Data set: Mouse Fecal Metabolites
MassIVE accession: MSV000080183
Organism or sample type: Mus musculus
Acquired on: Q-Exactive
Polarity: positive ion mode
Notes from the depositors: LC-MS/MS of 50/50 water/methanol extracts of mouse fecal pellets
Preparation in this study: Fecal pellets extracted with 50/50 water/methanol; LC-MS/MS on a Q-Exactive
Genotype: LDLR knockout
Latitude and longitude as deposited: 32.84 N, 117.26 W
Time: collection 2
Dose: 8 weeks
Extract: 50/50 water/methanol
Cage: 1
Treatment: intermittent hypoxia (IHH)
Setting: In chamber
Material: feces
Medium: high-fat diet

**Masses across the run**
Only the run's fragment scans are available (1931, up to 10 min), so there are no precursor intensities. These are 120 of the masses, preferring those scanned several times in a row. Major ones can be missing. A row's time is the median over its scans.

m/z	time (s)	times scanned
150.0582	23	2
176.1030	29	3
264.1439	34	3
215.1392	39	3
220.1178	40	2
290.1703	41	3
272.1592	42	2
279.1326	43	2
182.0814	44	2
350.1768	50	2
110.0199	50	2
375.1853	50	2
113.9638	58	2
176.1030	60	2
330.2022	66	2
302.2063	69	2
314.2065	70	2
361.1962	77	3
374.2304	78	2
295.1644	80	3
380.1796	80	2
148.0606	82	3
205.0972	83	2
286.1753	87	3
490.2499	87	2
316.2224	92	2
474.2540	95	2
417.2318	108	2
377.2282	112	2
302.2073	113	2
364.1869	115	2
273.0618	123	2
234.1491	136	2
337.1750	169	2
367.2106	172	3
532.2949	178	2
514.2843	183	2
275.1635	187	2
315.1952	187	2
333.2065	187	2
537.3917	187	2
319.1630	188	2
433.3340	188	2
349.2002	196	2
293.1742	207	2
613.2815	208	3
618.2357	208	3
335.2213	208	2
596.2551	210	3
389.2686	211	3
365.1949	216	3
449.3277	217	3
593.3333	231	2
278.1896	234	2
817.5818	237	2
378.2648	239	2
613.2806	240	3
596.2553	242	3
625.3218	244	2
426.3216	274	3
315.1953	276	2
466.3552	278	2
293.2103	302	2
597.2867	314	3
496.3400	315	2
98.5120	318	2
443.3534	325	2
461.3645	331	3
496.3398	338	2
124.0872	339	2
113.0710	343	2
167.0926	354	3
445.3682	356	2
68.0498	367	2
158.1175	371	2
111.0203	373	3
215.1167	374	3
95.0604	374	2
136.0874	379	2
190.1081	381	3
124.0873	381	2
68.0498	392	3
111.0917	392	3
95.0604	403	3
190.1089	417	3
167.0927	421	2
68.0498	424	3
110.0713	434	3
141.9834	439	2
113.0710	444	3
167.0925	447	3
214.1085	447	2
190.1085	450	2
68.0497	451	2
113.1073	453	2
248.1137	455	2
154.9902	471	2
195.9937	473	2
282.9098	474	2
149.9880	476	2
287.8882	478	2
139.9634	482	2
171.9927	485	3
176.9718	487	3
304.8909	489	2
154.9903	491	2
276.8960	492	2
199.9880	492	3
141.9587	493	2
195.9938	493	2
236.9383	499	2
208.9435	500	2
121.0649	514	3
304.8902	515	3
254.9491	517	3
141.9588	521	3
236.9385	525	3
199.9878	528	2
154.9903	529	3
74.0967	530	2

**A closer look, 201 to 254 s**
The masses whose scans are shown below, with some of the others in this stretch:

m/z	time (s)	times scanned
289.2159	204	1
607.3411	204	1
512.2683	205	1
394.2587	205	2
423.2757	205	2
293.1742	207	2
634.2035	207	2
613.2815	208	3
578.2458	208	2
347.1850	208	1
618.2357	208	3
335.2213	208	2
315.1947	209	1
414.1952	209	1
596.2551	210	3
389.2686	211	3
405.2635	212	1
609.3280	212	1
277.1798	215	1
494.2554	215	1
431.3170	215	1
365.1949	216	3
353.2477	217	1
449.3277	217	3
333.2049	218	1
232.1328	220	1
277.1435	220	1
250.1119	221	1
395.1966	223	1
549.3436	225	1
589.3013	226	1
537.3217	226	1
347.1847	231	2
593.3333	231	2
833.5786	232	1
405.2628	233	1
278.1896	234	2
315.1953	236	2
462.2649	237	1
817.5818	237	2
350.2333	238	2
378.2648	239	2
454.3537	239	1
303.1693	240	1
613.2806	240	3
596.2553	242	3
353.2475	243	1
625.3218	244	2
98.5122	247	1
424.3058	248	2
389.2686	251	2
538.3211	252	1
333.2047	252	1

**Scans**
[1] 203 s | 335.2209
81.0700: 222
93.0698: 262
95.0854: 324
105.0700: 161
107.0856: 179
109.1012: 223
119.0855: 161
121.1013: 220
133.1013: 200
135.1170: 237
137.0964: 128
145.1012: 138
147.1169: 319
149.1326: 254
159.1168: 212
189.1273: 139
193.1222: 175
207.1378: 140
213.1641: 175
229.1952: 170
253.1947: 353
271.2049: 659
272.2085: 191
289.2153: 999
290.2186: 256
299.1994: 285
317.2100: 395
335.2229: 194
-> Ion C20H31O4+, likely [M+H]+ of C20H30O4; structure open.
Annotated peaks: 81.0700 C6H9+; 93.0698 C7H9+; 95.0854 C7H11+; 105.0700 C8H9+; 107.0856 C8H11+; 109.1012 C8H13+; 119.0855 C9H11+; 121.1013 C9H13+; 133.1013 C10H13+; 135.1170 C10H15+; 137.0964 C9H13O+ loss of C11H18O3; 145.1012 C11H13+ loss of C9H18O4; 147.1169 C11H15+ loss of C9H16O4; 149.1326 C11H17+ loss of C9H14O4; 159.1168 C12H15+ loss of C8H16O4; 189.1273 C13H17O+ loss of C7H14O3; 193.1222 C12H17O2+ loss of C8H14O2; 207.1378 C13H19O2+ loss of C7H12O2; 213.1641 C16H21+ loss of C4H10O4; 229.1952 C17H25+ loss of C3H6O4; 253.1947 C19H25+; 271.2049 C19H27O+ loss of CH2O2 + H2O; 289.2153 C19H29O2+ loss of CH2O2; 299.1994 C20H27O2+ loss of 2 H2O; 317.2100 C20H29O3+ loss of H2O; 335.2229 C20H31O4+ (precursor)
Candidates for C20H30O4 [M+H]+, with the chance of each: Agathic acid, C=C1CCC2C(C)(C(=O)O)CCCC2(C)C1CCC(C)=CC(=O)O 17%; C=CC1(C)CC(O)C2(CCC3C(C)(C(=O)O)CCCC3(C)C2=O)C1 11%; CC1(C(=O)O)CCCC2(C)C3CCC4CC3(CCC12)CC4C(=O)O 7%; other 65%

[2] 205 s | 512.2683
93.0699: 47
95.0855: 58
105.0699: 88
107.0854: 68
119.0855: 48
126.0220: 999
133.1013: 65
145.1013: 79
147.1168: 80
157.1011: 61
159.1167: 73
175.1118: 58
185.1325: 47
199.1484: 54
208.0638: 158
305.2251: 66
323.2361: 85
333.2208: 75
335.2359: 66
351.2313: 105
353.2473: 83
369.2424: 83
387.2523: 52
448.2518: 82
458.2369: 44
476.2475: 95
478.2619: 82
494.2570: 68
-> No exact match. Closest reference: taurohyocholic acid, CC(CCC(=O)NCCS(=O)(=O)O)C1CCC2C3C(O)C(O)C4CC(O)CCC4(C)C3CCC12C ([M+H-H2O]+ 498.2884), shifted by +13.9793 (+O -H2). Ion formula C26H42NO7S+. The formula is firmer than the structure.
Annotated peaks: 93.0699 C7H9+; 95.0855 C7H11+; 105.0699 C8H9+; 107.0854 C8H11+; 119.0855 C9H11+; 126.0220 C2H8NO3S+; 133.1013 C10H13+; 145.1013 C11H13+; 147.1168 C11H15+; 157.1011 C12H13+; 159.1167 C12H15+; 175.1118 C12H15O+; 185.1325 C14H17+; 199.1484 C15H19+; 208.0638 C7H14NO4S+; 333.2208 C24H29O+; 351.2313 C24H31O2+

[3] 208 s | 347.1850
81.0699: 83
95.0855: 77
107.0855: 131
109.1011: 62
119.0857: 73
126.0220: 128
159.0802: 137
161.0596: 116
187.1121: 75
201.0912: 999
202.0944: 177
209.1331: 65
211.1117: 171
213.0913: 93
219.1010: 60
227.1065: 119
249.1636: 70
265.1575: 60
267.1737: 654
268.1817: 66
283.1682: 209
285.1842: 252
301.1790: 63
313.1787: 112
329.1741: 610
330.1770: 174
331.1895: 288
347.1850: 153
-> Ion formula C20H27O5+; adduct and structure open.
Annotated peaks: 81.0699 C6H9+; 95.0855 C7H11+; 107.0855 C8H11+; 109.1011 C8H13+; 119.0857 C9H11+; 159.0802 C11H11O+ loss of C9H16O4; 161.0596 C10H9O2+ loss of C10H18O3; 187.1121 C13H15O+ loss of C7H12O4; 201.0912 C13H13O2+ loss of C7H14O3; 209.1331 C16H17+ loss of C4H10O5; 211.1117 C15H15O+ loss of C5H12O4; 213.0913 C14H13O2+ loss of C6H14O3; 219.1010 C13H15O3+ loss of C7H12O2; 227.1065 C15H15O2+ loss of C5H12O3; 249.1636 C19H21+; 265.1575 C19H21O+; 267.1737 C19H23O+ loss of CH4O4; 283.1682 C19H23O2+ loss of CH2O2 + H2O; 285.1842 C19H25O2+ loss of CH2O3; 301.1790 C19H25O3+ loss of CH2O2; 329.1741 C20H25O4+ loss of H2O; 347.1850 C20H27O5+ (precursor)

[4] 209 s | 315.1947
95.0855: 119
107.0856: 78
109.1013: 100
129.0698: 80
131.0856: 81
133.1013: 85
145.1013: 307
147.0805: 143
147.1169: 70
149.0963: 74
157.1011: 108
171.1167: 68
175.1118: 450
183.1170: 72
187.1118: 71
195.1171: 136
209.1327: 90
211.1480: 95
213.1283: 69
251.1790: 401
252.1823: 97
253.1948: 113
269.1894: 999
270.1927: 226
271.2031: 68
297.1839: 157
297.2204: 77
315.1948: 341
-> Ion formula C20H27O3+; adduct and structure open.
Annotated peaks: 95.0855 C7H11+; 107.0856 C8H11+; 109.1013 C8H13+; 129.0698 C10H9+ loss of C10H18O3; 131.0856 C10H11+ loss of C10H16O3; 133.1013 C10H13+ loss of C10H14O3; 145.1013 C11H13+ loss of C9H14O3; 147.0805 C10H11O+ loss of C10H16O2; 147.1169 C11H15+ loss of C9H12O3; 149.0963 C10H13O+ loss of C10H14O2; 157.1011 C12H13+ loss of C8H14O3; 171.1167 C13H15+ loss of C7H12O3; 175.1118 C12H15O+ loss of C8H12O2; 183.1170 C14H15+ loss of C6H12O3; 187.1118 C13H15O+ loss of C7H12O2; 195.1171 C15H15+ loss of C5H12O3; 209.1327 C16H17+ loss of C4H10O3; 211.1480 C16H19+ loss of C4H8O3; 213.1283 C15H17O+ loss of C5H10O2; 251.1790 C19H23+ loss of CH2O2 + H2O; 253.1948 C19H25+ loss of CH2O3; 269.1894 C19H25O+ loss of CH2O2; 297.1839 C20H25O2+ loss of H2O; 315.1948 C20H27O3+ (precursor)

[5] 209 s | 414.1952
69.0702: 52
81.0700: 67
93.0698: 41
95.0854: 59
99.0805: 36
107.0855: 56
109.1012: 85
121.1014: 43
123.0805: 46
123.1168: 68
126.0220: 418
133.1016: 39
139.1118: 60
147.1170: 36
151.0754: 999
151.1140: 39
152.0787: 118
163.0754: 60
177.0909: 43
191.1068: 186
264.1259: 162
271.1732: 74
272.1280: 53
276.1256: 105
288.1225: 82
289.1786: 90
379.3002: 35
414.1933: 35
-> Ion C20H32NO6S+, likely [M+H]+ of C20H31NO6S; structure open. Likely class: Benzopyrans.
Annotated peaks: 69.0702 C5H9+; 81.0700 C6H9+; 93.0698 C7H9+; 95.0854 C7H11+; 107.0855 C8H11+; 109.1012 C8H13+; 121.1014 C9H13+; 123.0805 C8H11O+; 123.1168 C9H15+; 126.0220 C2H8NO3S+; 139.1118 C9H15O+; 151.0754 C9H11O2+; 163.0754 C10H11O2+; 177.0909 C11H13O2+; 191.1068 C12H15O2+; 264.1259 C11H22NO4S+ loss of C9H10O2; 271.1732 C15H27O2S+ loss of C5H5NO4; 276.1256 C12H22NO4S+ loss of C8H10O2; 289.1786 C18H25O3+ loss of C2H7NO3S; 414.1933 C20H32NO6S+ (precursor)
Candidates for C20H31NO6S [M+H]+, with the chance of each: Cc1c(O)cc2c(c1C)OC(C)(CCCC(C)C(=O)NCCS(=O)(=O)O)CC2 (in silico) 21%; other 79%

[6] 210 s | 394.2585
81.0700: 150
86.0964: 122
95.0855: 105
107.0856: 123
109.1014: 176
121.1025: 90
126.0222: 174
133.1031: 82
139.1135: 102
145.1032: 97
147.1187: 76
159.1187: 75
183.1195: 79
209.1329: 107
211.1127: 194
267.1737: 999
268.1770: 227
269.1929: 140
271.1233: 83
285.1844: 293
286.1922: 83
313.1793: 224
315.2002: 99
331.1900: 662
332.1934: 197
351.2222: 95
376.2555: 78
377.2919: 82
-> Ion formula C22H36NO5+; adduct and structure open. Likely class: Prenol lipids.
Annotated peaks: 81.0700 C6H9+; 95.0855 C7H11+; 107.0856 C8H11+; 109.1014 C8H13+; 209.1329 C16H17+; 211.1127 C15H15O+; 267.1737 C19H23O+; 285.1844 C19H25O2+; 313.1793 C20H25O3+; 331.1900 C20H27O4+

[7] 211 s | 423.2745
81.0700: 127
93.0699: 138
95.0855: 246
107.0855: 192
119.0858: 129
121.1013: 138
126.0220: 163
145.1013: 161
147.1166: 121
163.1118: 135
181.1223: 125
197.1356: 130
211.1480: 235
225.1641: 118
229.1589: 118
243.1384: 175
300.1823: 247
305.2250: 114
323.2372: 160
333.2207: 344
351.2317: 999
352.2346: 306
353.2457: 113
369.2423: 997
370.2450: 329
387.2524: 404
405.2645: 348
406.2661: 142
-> Ion C24H39O6+, likely [M+H]+ of C24H38O6; structure open. Likely class: Steroids and steroid derivatives.
Annotated peaks: 81.0700 C6H9+; 93.0699 C7H9+; 95.0855 C7H11+; 107.0855 C8H11+; 119.0858 C9H11+; 121.1013 C9H13+; 145.1013 C11H13+; 147.1166 C11H15+; 163.1118 C11H15O+; 181.1223 C11H17O2+; 211.1480 C16H19+; 225.1641 C17H21+; 229.1589 C16H21O+ loss of C8H18O5; 305.2250 C23H29+; 323.2372 C23H31O+; 333.2207 C24H29O+; 351.2317 C24H31O2+; 369.2423 C24H33O3+ loss of 3 H2O; 387.2524 C24H35O4+ loss of 2 H2O; 405.2645 C24H37O5+ loss of H2O
Candidates for C24H38O6 [M+H]+, with the chance of each: CC(CCC(=O)O)C1CCC2C3C(O)CC4CC(O)CCC4(C)C3C(=O)C(O)C12C 20%; CC(CCC(=O)O)C1CCC2C3C(O)CC4CC(O)CCC4(C)C3(O)CC(=O)C12C 8%; CC(CCC(=O)O)C1CCC2C3C(=O)C(O)C4CC(O)CCC4(C)C3CC(O)C12C 7%; other 65%

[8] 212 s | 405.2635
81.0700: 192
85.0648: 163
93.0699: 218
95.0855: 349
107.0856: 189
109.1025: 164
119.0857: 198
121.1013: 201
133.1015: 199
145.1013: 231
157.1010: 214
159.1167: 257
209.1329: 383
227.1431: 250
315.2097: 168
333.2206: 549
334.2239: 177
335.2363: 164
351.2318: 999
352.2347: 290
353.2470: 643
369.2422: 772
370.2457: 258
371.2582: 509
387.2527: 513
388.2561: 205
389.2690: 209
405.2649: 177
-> Ion formula C24H37O5+; adduct and structure open.
Annotated peaks: 81.0700 C6H9+; 85.0648 C5H9O+; 93.0699 C7H9+; 95.0855 C7H11+; 107.0856 C8H11+; 119.0857 C9H11+; 121.1013 C9H13+; 133.1015 C10H13+; 145.1013 C11H13+; 157.1010 C12H13+; 159.1167 C12H15+; 209.1329 C16H17+; 227.1431 C16H19O+ loss of C8H18O4; 315.2097 C24H27+; 333.2206 C24H29O+; 351.2318 C24H31O2+ loss of 3 H2O; 369.2422 C24H33O3+ loss of 2 H2O; 387.2527 C24H35O4+ loss of H2O; 405.2649 C24H37O5+ (precursor)

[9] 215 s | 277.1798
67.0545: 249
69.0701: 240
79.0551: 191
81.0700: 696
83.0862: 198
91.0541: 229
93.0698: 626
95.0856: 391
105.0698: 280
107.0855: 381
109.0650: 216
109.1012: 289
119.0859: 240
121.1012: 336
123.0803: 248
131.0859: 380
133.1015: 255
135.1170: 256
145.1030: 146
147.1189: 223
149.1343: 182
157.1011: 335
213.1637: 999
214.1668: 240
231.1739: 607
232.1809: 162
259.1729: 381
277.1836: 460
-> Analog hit: a known compound | C=C1CCC2C(C)(C(=O)O)CCCC2(C)C1CCC(=CCO)CO | [M+H-H2O]+ | delta -42.0470 | -C3H6. Ion formula C17H25O3+. The formula is firmer than the structure.
Annotated peaks: 67.0545 C5H7+; 79.0551 C6H7+ loss of C11H18O3; 81.0700 C6H9+ loss of C11H16O3; 91.0541 C7H7+ loss of C10H18O3; 93.0698 C7H9+ loss of C10H16O3; 95.0856 C7H11+ loss of C10H14O3; 105.0698 C8H9+ loss of C9H16O3; 107.0855 C8H11+ loss of C9H14O3; 109.0650 C7H9O+ loss of C10H16O2; 109.1012 C8H13+ loss of C9H12O3; 119.0859 C9H11+ loss of C8H14O3; 121.1012 C9H13+ loss of C8H12O3; 123.0803 C8H11O+ loss of C9H14O2; 131.0859 C10H11+ loss of C7H14O3; 133.1015 C10H13+ loss of C7H12O3; 135.1170 C10H15+ loss of C7H10O3; 157.1011 C12H13+ loss of C5H12O3; 213.1637 C16H21+ loss of CH2O2 + H2O; 231.1739 C16H23O+ loss of CH2O2; 232.1809 C16H24O+•

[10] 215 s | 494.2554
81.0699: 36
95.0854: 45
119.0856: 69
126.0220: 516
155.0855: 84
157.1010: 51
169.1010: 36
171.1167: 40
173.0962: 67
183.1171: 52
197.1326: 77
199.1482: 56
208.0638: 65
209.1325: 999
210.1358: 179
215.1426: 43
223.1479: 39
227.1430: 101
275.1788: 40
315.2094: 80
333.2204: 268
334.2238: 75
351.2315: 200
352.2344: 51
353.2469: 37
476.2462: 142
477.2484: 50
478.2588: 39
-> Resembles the [M+H]+ spectrum of a known compound (CC(CCC(=O)NCCS(=O)(=O)O)C1CCC2C3C=CC4CC(=O)CCC4(C)C3CC(O)C12C, m/z 496.2727); the precursor differs by -H2. So [M+H]+ of C26H39NO6S. The formula is firmer than the structure.
Annotated peaks: 81.0699 C6H9+; 95.0854 C7H11+; 119.0856 C9H11+; 126.0220 C2H8NO3S+; 155.0855 C12H11+; 157.1010 C12H13+; 169.1010 C13H13+; 171.1167 C13H15+; 173.0962 C12H13O+; 183.1171 C14H15+; 197.1326 C15H17+; 199.1482 C15H19+; 208.0638 C7H14NO4S+; 209.1325 C16H17+; 215.1426 C15H19O+; 223.1479 C17H19+; 227.1430 C16H19O+; 315.2094 C24H27+; 333.2204 C24H29O+; 351.2315 C24H31O2+; 353.2469 C24H33O2+ loss of C2H7NO4S; 476.2462 C26H38NO5S+ loss of H2O

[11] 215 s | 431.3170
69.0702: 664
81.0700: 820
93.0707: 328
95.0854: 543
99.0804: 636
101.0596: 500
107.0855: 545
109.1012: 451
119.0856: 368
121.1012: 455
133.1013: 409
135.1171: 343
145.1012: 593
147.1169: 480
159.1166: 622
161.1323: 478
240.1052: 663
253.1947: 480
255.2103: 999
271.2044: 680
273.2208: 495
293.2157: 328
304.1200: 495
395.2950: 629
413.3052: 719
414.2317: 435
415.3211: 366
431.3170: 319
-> Best ion formula, uncertain: C27H43O4+.
Annotated peaks: 69.0702 C5H9+; 81.0700 C6H9+; 93.0707 C7H9+; 95.0854 C7H11+; 99.0804 C6H11O+; 101.0596 C5H9O2+; 107.0855 C8H11+; 109.1012 C8H13+; 119.0856 C9H11+; 121.1012 C9H13+; 133.1013 C10H13+; 135.1171 C10H15+; 145.1012 C11H13+; 147.1169 C11H15+; 159.1166 C12H15+; 161.1323 C12H17+; 253.1947 C19H25+ loss of C8H18O4; 255.2103 C19H27+ loss of C8H16O4; 271.2044 C19H27O+ loss of C8H16O3; 273.2208 C19H29O+ loss of C8H14O3; 395.2950 C27H39O2+ loss of 2 H2O; 413.3052 C27H41O3+ loss of H2O; 431.3170 C27H43O4+ (precursor)

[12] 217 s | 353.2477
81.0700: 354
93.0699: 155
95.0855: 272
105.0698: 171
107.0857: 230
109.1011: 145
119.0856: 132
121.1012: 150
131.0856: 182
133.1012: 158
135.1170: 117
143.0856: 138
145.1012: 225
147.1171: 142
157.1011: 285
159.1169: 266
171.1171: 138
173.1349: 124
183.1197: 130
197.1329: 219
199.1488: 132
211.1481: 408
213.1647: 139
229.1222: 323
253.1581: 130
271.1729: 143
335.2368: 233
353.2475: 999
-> Ion formula C24H33O2+; adduct and structure open.
Annotated peaks: 81.0700 C6H9+; 93.0699 C7H9+; 95.0855 C7H11+; 105.0698 C8H9+; 107.0857 C8H11+; 109.1011 C8H13+; 119.0856 C9H11+; 121.1012 C9H13+; 131.0856 C10H11+; 133.1012 C10H13+; 135.1170 C10H15+; 143.0856 C11H11+; 145.1012 C11H13+; 147.1171 C11H15+; 157.1011 C12H13+ loss of C12H20O2; 159.1169 C12H15+ loss of C12H18O2; 171.1171 C13H15+ loss of C11H18O2; 197.1329 C15H17+ loss of C9H16O2; 199.1488 C15H19+ loss of C9H14O2; 211.1481 C16H19+ loss of C8H14O2; 213.1647 C16H21+ loss of C8H12O2; 229.1222 C15H17O2+ loss of C9H16; 253.1581 C18H21O+ loss of C6H12O; 335.2368 C24H31O+ loss of H2O; 353.2475 C24H33O2+ (precursor)

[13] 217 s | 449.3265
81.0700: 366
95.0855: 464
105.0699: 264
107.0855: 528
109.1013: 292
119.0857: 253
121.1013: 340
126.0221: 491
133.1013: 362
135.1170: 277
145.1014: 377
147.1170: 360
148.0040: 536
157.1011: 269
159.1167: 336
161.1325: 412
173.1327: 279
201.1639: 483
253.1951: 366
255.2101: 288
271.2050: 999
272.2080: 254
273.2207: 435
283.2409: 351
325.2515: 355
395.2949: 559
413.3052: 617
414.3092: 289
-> Best ion formula, uncertain: C27H45O5+.
Annotated peaks: 81.0700 C6H9+; 95.0855 C7H11+; 105.0699 C8H9+; 107.0855 C8H11+; 109.1013 C8H13+; 119.0857 C9H11+; 121.1013 C9H13+; 133.1013 C10H13+; 135.1170 C10H15+; 145.1014 C11H13+; 147.1170 C11H15+; 157.1011 C12H13+; 159.1167 C12H15+; 161.1325 C12H17+; 173.1327 C13H17+; 201.1639 C15H21+; 255.2101 C19H27+ loss of C8H18O5; 271.2050 C19H27O+ loss of C8H18O4; 273.2207 C19H29O+ loss of C8H16O4; 283.2409 C21H31+ loss of C6H14O5; 395.2949 C27H39O2+ loss of 3 H2O; 413.3052 C27H41O3+ loss of 2 H2O

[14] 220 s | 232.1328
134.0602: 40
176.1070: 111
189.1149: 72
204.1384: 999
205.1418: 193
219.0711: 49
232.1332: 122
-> Ion formula C14H18NO2+; adduct and structure open.
Annotated peaks: 134.0602 C8H8NO+ loss of C6H10O; 176.1070 C11H14NO+ loss of C3H4O; 204.1384 C13H18NO+ loss of CO; 232.1332 C14H18NO2+ (precursor)

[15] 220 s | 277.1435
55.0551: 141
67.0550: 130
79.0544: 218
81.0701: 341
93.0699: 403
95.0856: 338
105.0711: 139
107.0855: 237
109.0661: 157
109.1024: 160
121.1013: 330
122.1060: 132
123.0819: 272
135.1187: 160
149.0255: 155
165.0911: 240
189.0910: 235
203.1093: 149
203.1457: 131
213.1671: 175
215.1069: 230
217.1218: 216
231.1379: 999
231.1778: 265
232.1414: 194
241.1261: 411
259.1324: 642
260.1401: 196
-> Ion formula C16H21O4+; adduct and structure open.
Annotated peaks: 55.0551 C4H7+; 67.0550 C5H7+; 79.0544 C6H7+ loss of C10H14O4; 81.0701 C6H9+ loss of C10H12O4; 93.0699 C7H9+ loss of C9H12O4; 95.0856 C7H11+ loss of C9H10O4; 107.0855 C8H11+ loss of C8H10O4; 121.1013 C9H13+ loss of C7H8O4; 165.0911 C10H13O2+ loss of C6H8O2; 189.0910 C12H13O2+ loss of C4H8O2; 215.1069 C14H15O2+ loss of C2H6O2; 217.1218 C14H17O2+ loss of C2H4O2; 231.1379 C15H19O2+ loss of CH2O2; 259.1324 C16H19O3+ loss of H2O; 260.1401 C16H20O3+•
Candidates, with the chance of each: CC1=C(C)C(=O)C(CCC2(C)CCC(=O)O2)=C(C)C1=O as [M+H]+ 11%; CC(=CCC1=C(C)C(=O)C(C)=C(C)C1=O)CCC(=O)O as [M+H]+ 7%; Tocopheronic acid, CC1=C(C)C(=O)C(CCC(C)(O)CCC(=O)O)=C(C)C1=O as [M+H-H2O]+ 6%; other 76%

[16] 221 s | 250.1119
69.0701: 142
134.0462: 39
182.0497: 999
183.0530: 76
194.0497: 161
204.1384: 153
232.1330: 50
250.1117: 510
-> Ion formula C11H16N5S+; adduct and structure open.
Annotated peaks: 69.0701 C5H9+ loss of C6H7N5S; 182.0497 C6H8N5S+ loss of C5H8; 194.0497 C7H8N5S+ loss of C4H8; 204.1384 C11H16N4+•; 250.1117 C11H16N5S+ (precursor)

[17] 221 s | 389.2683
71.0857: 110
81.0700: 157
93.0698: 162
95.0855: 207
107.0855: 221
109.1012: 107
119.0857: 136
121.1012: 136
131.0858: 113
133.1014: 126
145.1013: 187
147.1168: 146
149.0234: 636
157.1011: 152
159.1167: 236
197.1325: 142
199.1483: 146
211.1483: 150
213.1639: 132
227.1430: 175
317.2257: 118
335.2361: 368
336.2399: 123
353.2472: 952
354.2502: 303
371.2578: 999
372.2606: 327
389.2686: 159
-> Ion formula C24H37O4+; adduct and structure open.
Annotated peaks: 71.0857 C5H11+; 81.0700 C6H9+; 93.0698 C7H9+; 95.0855 C7H11+; 107.0855 C8H11+; 109.1012 C8H13+; 119.0857 C9H11+; 121.1012 C9H13+; 131.0858 C10H11+; 133.1014 C10H13+; 145.1013 C11H13+; 147.1168 C11H15+; 149.0234 C8H5O3+; 157.1011 C12H13+; 159.1167 C12H15+; 197.1325 C15H17+ loss of C9H20O4; 199.1483 C15H19+ loss of C9H18O4; 211.1483 C16H19+ loss of C8H18O4; 213.1639 C16H21+ loss of C8H16O4; 227.1430 C16H19O+ loss of C8H18O3; 317.2257 C24H29+; 335.2361 C24H31O+ loss of 3 H2O; 353.2472 C24H33O2+ loss of 2 H2O; 371.2578 C24H35O3+ loss of H2O; 389.2686 C24H37O4+ (precursor)

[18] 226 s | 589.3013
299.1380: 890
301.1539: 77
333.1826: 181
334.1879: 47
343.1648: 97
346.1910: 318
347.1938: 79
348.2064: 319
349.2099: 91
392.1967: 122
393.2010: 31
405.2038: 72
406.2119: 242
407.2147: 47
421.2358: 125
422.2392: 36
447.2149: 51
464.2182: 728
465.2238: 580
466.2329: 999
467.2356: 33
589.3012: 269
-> Ion C33H41N4O6+, likely [M+H]+ of C33H40N4O6; structure open. Likely class: Tetrapyrroles and derivatives.
Annotated peaks: 299.1380 C17H19N2O3+; 301.1539 C17H21N2O3+; 333.1826 C18H25N2O4+; 343.1648 C19H23N2O4+; 346.1910 C22H24N3O+; 348.2064 C22H26N3O+; 392.1967 C23H26N3O3+ loss of C10H15NO3; 406.2119 C24H28N3O3+ loss of C9H13NO3; 447.2149 C28H31O5+ loss of C5H10N4O; 464.2182 C26H30N3O5+ loss of C7H11NO; 465.2238 C26H31N3O5+•; 466.2329 C26H32N3O5+ loss of C7H9NO; 589.3012 C33H41N4O6+ (precursor)

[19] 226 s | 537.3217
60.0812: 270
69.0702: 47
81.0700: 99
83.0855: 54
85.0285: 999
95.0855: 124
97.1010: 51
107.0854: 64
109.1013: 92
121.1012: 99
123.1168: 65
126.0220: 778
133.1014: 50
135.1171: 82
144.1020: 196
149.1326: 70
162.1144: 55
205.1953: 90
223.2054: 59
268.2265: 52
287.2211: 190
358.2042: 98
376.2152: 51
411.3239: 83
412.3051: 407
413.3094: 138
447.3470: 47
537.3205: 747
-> Ion C25H49N2O8S+, likely [M+H]+ of C25H48N2O8S; structure open. Likely class: Fatty Acyls.
Annotated peaks: 60.0812 C3H10N+; 69.0702 C5H9+; 81.0700 C6H9+; 83.0855 C6H11+; 85.0285 C4H5O2+; 95.0855 C7H11+; 97.1010 C7H13+; 107.0854 C8H11+; 109.1013 C8H13+; 121.1012 C9H13+; 123.1168 C9H15+; 126.0220 C2H8NO3S+; 133.1014 C10H13+; 135.1171 C10H15+; 144.1020 C7H14NO2+; 149.1326 C11H17+; 205.1953 C15H25+; 223.2054 C15H27O+; 268.2265 C16H30NO2+; 287.2211 C16H31O4+; 358.2042 C18H32NO4S+ loss of C7H17NO4; 376.2152 C18H34NO5S+ loss of C7H15NO3; 411.3239 C23H43N2O4+ loss of C2H6O4S; 412.3051 C23H42NO5+ loss of C2H7NO3S; 537.3205 C25H49N2O8S+ (precursor)
Candidates for C25H48N2O8S [M+H]+, with the chance of each: C[N+](C)(C)CC(CC(=O)[O-])OC(=O)CCCCCCCCCCCCCCC(=O)NCCS(=O)(=O)O (in silico) 21%; other 79%

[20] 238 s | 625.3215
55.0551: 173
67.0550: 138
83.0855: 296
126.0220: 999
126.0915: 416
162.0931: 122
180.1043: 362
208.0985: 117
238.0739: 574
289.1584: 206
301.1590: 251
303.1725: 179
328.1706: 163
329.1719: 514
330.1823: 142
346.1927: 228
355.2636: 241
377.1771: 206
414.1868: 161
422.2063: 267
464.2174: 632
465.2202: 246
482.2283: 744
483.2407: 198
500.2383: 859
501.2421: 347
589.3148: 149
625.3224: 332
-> Ion C33H45N4O8+, likely [M+H]+ of C33H44N4O8; structure open. Likely class: Tetrapyrroles and derivatives.
Annotated peaks: 55.0551 C4H7+; 67.0550 C5H7+; 83.0855 C6H11+; 126.0915 C7H12NO+; 208.0985 C14H12N2+•; 238.0739 C14H10N2O2+•; 289.1584 C21H21O+; 329.1719 C15H25N2O6+; 330.1823 C18H24N3O3+; 346.1927 C22H24N3O+; 355.2636 C24H35O2+; 377.1771 C24H25O4+; 414.1868 C18H28N3O8+; 422.2063 C24H28N3O4+; 464.2174 C26H30N3O5+ loss of C7H15NO3; 482.2283 C26H32N3O6+ loss of C7H13NO2; 500.2383 C26H34N3O7+ loss of C7H11NO; 625.3224 C33H45N4O8+ (precursor)

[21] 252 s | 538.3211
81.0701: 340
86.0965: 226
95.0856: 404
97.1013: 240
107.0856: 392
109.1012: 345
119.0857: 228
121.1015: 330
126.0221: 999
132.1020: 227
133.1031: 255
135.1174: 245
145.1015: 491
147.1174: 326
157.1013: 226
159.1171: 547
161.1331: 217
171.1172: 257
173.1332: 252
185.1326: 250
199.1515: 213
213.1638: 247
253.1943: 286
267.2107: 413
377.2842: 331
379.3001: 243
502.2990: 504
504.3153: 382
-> Best ion formula, uncertain: C29H48NO6S+.
Annotated peaks: 81.0701 C6H9+; 86.0965 C5H12N+; 95.0856 C7H11+; 97.1013 C7H13+; 107.0856 C8H11+; 109.1012 C8H13+; 119.0857 C9H11+; 121.1015 C9H13+; 126.0221 C2H8NO3S+; 132.1020 C6H14NO2+; 135.1174 C10H15+; 145.1015 C11H13+; 147.1174 C11H15+; 157.1013 C12H13+; 159.1171 C12H15+; 161.1331 C12H17+; 171.1172 C13H15+; 173.1332 C13H17+; 185.1326 C14H17+; 199.1515 C12H23S+; 213.1638 C16H21+; 253.1943 C19H25+; 267.2107 C20H27+; 377.2842 C27H37O+; 379.3001 C27H39O+; 502.2990 C29H44NO4S+ loss of 2 H2O

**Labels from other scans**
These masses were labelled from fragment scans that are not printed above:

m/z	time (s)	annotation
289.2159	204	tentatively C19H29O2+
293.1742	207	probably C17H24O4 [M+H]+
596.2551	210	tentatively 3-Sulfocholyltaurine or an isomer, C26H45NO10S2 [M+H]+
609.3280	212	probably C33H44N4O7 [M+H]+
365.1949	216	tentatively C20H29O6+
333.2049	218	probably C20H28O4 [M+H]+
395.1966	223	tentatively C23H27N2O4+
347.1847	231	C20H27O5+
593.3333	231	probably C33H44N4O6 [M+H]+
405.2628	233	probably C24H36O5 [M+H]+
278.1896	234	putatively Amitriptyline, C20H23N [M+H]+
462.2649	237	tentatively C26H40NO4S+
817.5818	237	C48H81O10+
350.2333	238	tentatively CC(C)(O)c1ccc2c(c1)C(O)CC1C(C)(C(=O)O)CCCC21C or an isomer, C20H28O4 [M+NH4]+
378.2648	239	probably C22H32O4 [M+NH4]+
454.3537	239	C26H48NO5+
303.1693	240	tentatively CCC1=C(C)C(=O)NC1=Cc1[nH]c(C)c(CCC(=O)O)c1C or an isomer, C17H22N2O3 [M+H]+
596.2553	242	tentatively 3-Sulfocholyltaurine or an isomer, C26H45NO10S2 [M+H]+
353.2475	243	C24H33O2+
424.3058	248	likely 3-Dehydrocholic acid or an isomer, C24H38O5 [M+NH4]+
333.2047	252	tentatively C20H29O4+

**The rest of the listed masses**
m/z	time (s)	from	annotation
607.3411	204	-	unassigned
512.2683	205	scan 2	C26H42NO7S+
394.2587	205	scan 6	C22H36NO5+
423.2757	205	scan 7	probably C24H38O6 [M+H]+
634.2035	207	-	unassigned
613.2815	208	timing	probably [M+NH4]+ of the molecule that gives 596.2551 (tentatively 3-Sulfocholyltaurine or an isomer)
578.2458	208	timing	probably [M+H-H2O]+ of the molecule that gives 596.2551 (tentatively 3-Sulfocholyltaurine or an isomer)
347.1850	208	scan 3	C20H27O5+
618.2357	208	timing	probably [M+Na]+ of the molecule that gives 596.2551 (tentatively 3-Sulfocholyltaurine or an isomer)
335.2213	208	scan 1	probably C20H30O4 [M+H]+
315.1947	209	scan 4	C20H27O3+
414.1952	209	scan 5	probably C20H31NO6S [M+H]+
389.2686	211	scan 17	C24H37O4+
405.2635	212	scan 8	C24H37O5+
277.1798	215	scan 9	C17H25O3+
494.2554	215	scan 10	probably C26H39NO6S [M+H]+
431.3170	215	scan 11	tentatively C27H43O4+
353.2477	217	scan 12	C24H33O2+
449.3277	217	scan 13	tentatively C27H45O5+
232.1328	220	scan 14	C14H18NO2+
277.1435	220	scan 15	C16H21O4+
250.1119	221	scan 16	C11H16N5S+
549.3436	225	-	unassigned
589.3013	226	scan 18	probably C33H40N4O6 [M+H]+
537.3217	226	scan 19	probably C25H48N2O8S [M+H]+
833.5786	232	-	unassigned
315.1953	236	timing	probably [M+H-H2O]+ of the molecule that gives 350.2333 (C20H28O4)
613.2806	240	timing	probably [M+NH4]+ of the molecule that gives 596.2553 (tentatively 3-Sulfocholyltaurine or an isomer)
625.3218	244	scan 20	probably C33H44N4O8 [M+H]+
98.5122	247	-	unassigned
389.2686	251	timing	probably [M+H-H2O]+ of the molecule that gives 424.3058 (likely 3-Dehydrocholic acid or an isomer)
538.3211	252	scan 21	tentatively C29H48NO6S+

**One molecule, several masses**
- At 210 s, 4 masses probably come from one molecule, tentatively 3-Sulfocholyltaurine or an isomer (C26H45NO10S2): 596.2551 [M+H]+, 618.2357 [M+Na]+, 613.2815 [M+NH4]+ and 578.2458 [M+H-H2O]+.
- At 238 s, 2 masses probably come from one molecule, tentatively CC(C)(O)c1ccc2c(c1)C(O)CC1C(C)(C(=O)O)CCCC21C or an isomer (C20H28O4): 350.2333 [M+NH4]+ and 315.1953 [M+H-H2O]+.
- At 242 s, 2 masses probably come from one molecule, tentatively 3-Sulfocholyltaurine or an isomer (C26H45NO10S2): 596.2553 [M+H]+ and 613.2806 [M+NH4]+.
- At 248 s, 2 masses probably come from one molecule, likely 3-Dehydrocholic acid or an isomer (C24H38O5): 424.3058 [M+NH4]+ and 389.2686 [M+H-H2O]+.